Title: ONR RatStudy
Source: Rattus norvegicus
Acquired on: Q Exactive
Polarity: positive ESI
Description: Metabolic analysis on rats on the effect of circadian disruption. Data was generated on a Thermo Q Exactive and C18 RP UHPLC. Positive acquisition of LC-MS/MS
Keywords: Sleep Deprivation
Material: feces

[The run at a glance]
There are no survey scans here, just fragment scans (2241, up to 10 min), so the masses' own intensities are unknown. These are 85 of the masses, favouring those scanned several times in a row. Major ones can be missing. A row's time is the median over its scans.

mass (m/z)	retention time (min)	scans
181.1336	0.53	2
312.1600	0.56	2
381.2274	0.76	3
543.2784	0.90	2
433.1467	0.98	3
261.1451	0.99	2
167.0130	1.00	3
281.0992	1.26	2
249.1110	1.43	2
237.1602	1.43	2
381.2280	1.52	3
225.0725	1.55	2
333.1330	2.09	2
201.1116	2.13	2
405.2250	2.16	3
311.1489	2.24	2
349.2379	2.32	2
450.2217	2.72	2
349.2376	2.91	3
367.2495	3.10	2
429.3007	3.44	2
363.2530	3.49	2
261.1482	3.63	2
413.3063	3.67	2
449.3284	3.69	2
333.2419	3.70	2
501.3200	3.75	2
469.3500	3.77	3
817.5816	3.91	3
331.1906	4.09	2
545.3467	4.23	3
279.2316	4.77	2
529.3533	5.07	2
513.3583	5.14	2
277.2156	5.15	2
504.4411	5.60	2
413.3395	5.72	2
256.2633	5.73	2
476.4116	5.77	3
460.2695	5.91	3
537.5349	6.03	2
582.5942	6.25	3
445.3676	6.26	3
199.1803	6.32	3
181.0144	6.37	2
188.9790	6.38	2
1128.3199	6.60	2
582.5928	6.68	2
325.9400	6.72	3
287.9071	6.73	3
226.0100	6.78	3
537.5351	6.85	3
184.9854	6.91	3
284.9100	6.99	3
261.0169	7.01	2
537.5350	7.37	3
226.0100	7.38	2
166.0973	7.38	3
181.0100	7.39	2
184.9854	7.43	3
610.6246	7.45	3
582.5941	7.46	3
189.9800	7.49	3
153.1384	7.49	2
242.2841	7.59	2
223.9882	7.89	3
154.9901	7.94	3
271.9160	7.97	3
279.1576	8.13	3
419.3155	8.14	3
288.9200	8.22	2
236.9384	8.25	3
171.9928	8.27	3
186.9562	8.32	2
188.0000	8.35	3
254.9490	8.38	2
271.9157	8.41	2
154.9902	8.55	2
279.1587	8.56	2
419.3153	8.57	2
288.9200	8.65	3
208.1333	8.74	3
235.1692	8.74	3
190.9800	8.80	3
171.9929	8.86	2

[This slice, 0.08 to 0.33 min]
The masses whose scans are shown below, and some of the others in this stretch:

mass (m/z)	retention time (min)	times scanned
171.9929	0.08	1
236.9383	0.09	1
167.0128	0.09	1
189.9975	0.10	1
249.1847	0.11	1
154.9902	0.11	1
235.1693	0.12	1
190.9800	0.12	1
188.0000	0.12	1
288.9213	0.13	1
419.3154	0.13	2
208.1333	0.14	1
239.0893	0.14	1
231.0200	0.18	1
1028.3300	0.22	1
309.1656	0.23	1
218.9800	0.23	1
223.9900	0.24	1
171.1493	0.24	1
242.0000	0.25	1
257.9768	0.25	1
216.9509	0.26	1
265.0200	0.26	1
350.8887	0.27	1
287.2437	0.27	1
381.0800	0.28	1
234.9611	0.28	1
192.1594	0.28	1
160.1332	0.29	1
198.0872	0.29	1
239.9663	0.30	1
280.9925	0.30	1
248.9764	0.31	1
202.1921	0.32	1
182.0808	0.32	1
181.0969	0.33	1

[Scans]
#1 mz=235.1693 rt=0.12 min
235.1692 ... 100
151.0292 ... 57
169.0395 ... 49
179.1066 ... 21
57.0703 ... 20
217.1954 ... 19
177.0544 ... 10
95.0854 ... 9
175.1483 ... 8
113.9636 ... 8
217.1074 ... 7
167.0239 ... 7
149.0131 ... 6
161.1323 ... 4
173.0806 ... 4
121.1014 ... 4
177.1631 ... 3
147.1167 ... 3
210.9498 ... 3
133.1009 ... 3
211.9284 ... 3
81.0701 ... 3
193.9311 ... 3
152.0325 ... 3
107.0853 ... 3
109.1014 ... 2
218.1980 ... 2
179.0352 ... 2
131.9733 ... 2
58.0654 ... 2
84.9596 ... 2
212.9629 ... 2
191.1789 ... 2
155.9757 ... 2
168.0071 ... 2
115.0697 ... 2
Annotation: Ion C15H23O2+, likely [M+H]+ of C15H22O2; structure open.

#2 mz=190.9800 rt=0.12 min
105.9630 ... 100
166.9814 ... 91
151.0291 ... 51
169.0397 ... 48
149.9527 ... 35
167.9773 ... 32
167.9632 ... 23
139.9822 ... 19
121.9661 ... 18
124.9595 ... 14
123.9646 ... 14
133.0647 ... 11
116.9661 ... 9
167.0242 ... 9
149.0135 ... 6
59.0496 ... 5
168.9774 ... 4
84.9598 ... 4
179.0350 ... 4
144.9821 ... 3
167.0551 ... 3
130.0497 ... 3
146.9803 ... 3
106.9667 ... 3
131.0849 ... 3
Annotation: Reads as inorganic or metal-containing ion.

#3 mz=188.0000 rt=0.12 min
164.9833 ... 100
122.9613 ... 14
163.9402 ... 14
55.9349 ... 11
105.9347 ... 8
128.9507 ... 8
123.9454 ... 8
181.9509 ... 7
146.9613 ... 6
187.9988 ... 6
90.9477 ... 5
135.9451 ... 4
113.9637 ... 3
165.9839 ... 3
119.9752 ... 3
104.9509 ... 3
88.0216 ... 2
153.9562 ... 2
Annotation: Reads as inorganic or metal-containing ion.

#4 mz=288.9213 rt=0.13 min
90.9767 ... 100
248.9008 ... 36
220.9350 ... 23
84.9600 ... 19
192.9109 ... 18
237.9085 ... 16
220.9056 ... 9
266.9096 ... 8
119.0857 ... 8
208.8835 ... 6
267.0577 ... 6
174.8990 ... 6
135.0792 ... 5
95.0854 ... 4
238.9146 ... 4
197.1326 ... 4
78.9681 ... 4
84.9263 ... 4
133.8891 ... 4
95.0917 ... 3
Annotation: Reads as inorganic or metal-containing ion.

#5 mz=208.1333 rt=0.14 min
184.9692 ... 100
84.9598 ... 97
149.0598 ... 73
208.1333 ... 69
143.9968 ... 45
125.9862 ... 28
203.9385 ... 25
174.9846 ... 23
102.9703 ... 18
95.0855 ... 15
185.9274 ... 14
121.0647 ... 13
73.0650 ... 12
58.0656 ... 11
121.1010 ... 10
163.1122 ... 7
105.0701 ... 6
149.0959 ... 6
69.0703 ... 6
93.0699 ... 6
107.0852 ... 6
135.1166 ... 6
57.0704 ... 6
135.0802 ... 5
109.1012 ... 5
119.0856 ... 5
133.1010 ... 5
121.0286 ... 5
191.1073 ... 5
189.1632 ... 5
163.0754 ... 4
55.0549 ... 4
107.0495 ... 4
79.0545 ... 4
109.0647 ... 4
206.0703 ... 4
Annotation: Best ion formula, uncertain: C12H18NO2+. The call may need more than this one scan. Some main peaks are unassigned, so the spectrum may be mixed.

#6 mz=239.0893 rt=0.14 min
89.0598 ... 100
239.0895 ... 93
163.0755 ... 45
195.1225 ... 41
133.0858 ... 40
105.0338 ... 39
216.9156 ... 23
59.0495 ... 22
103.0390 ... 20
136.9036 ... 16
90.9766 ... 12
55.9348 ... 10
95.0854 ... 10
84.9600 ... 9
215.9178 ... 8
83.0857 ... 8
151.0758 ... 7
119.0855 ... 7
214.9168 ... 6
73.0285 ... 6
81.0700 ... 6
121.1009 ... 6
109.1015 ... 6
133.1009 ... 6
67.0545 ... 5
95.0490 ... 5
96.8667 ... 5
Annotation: Best ion formula, uncertain: C10H16NaO5+. This ion alone may not settle the call.
Fragment ions:
  59.0495 C3H7O+
  67.0545 C5H7+
  73.0285 C3H5O2+
  81.0700 C6H9+
  83.0857 C6H11+
  89.0598 C4H9O2+
  95.0490 C6H7O+
  95.0854 C7H11+
  103.0390 C4H7O3+
  105.0338 C7H5O+
  109.1015 C8H13+
  119.0855 C9H11+
  133.0858 C6H13O3+
  151.0758 C9H11O2+
  163.0755 C10H11O2+
  239.0895 C10H16NaO5+ (precursor)

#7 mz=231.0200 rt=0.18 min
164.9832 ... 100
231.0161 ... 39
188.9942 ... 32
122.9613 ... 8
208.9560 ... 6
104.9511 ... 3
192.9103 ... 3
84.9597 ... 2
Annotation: Reads as inorganic or metal-containing ion.

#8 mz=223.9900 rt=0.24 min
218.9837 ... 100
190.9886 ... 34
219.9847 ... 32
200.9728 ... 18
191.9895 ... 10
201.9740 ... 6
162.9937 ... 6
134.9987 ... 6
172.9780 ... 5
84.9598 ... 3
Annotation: Reads as metal adduct ion.

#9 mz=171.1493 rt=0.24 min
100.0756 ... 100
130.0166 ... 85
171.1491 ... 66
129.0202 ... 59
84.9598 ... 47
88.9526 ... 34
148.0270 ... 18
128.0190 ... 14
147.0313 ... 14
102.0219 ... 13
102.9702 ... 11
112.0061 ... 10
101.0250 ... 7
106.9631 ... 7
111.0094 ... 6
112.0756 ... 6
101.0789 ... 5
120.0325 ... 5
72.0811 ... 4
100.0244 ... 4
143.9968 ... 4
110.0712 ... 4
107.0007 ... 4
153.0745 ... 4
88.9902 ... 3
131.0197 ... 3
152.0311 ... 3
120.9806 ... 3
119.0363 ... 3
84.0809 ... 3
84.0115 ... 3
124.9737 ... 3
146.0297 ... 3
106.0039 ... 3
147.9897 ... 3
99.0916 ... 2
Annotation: Best ion formula, uncertain: C9H19N2O+. This scan alone may not settle the call. Some main peaks are unassigned, so the spectrum may be mixed.

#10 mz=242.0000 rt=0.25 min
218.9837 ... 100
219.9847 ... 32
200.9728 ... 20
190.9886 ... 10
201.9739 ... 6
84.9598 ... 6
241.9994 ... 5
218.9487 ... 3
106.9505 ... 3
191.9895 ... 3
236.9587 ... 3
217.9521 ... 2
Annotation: Reads as inorganic or metal-containing ion.

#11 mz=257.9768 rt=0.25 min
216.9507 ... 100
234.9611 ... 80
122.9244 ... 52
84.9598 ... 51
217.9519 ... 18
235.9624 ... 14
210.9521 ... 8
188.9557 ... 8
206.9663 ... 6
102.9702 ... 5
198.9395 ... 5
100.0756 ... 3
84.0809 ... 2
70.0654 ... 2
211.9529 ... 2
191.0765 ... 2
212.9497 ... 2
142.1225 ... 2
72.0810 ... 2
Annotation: Reads as inorganic or metal-containing ion.

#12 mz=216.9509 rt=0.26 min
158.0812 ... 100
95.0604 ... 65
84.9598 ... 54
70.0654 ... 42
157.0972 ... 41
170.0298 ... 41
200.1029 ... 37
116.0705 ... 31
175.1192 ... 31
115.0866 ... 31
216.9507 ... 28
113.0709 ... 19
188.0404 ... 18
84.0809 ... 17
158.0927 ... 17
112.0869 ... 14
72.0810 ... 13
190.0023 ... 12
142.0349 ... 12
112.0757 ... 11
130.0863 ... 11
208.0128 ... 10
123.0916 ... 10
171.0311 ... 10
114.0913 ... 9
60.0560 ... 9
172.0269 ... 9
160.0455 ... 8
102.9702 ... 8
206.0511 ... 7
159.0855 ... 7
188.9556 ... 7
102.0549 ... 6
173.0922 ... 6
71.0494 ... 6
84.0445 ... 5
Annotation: No confident match or formula.

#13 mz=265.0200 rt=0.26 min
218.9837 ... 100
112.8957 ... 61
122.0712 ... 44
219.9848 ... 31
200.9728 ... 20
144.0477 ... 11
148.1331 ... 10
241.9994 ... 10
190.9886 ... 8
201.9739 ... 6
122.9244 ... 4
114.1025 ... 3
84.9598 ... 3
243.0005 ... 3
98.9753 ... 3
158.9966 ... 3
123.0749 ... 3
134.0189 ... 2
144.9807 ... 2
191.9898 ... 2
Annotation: Reads as inorganic or metal-containing ion. This scan alone may not settle the call.

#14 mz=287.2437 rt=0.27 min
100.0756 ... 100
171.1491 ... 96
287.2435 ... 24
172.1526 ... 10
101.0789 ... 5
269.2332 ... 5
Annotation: Likely N1,N12-Diacetylspermine, CC(=O)NCCCNCCCCNCCCNC(C)=O (C14H30N4O2, [M+H]+).
Fragment ions:
  100.0756 C5H10NO+ from *CCCNC(C)=O
  171.1491 C9H19N2O+ from *CCCCNCCCNC(C)=O
  269.2332 C14H29N4O+
  287.2435 C14H31N4O2+ (precursor)
Ranked candidates for C14H30N4O2 [M+H]+:
  N1,N12-Diacetylspermine, CC(=O)NCCCNCCCCNCCCNC(C)=O: 73%
  not listed: 27%

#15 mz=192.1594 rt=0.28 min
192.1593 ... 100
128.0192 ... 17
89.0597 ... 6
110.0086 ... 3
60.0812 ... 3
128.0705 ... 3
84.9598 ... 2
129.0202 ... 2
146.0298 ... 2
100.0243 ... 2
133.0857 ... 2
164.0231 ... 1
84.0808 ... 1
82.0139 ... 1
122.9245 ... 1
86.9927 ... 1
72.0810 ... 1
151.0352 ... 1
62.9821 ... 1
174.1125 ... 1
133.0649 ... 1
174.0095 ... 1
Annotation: Best ion formula, uncertain: C9H22NO3+.

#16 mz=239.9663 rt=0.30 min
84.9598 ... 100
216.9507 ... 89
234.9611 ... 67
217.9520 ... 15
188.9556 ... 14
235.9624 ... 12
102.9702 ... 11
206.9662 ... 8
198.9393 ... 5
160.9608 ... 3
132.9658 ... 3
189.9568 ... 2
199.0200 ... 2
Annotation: Reads as inorganic or metal-containing ion.

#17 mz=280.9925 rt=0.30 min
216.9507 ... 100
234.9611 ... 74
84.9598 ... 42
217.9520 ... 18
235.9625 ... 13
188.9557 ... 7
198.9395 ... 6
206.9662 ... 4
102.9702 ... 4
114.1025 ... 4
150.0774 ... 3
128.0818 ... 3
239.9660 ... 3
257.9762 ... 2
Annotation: Reads as inorganic or metal-containing ion.

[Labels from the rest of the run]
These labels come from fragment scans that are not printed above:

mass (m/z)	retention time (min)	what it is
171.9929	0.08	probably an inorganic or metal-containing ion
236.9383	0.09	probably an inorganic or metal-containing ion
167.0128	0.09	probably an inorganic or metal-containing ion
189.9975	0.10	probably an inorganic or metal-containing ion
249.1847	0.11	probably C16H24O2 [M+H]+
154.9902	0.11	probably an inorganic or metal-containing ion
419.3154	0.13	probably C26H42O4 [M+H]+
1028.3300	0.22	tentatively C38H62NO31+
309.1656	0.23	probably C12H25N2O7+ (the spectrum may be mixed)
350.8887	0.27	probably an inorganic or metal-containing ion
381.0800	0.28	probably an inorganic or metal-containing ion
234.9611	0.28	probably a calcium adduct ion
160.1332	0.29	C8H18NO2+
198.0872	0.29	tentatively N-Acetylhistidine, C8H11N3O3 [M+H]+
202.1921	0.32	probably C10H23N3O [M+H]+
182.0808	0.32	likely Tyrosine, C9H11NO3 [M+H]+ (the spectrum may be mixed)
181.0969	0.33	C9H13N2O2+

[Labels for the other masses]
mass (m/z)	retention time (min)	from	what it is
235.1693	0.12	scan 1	probably C15H22O2 [M+H]+
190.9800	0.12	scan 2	probably an inorganic or metal-containing ion
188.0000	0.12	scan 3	probably an inorganic or metal-containing ion
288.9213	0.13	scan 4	probably an inorganic or metal-containing ion
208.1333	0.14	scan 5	tentatively C12H18NO2+ (the spectrum may be mixed)
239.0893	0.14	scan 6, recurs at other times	tentatively C10H16NaO5+ (perhaps background, or a peak's tail)
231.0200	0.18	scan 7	probably an inorganic or metal-containing ion
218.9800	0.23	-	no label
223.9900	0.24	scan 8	probably a metal adduct ion
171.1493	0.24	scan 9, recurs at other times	tentatively C9H19N2O+ (the spectrum may be mixed) (perhaps background, or a peak's tail)
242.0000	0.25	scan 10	probably an inorganic or metal-containing ion
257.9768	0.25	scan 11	probably an inorganic or metal-containing ion
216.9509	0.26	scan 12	no label
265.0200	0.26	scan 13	probably an inorganic or metal-containing ion
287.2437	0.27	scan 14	likely N1,N12-Diacetylspermine, C14H30N4O2 [M+H]+
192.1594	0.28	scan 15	tentatively C9H22NO3+
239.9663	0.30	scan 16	probably an inorganic or metal-containing ion
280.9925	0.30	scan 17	probably an inorganic or metal-containing ion
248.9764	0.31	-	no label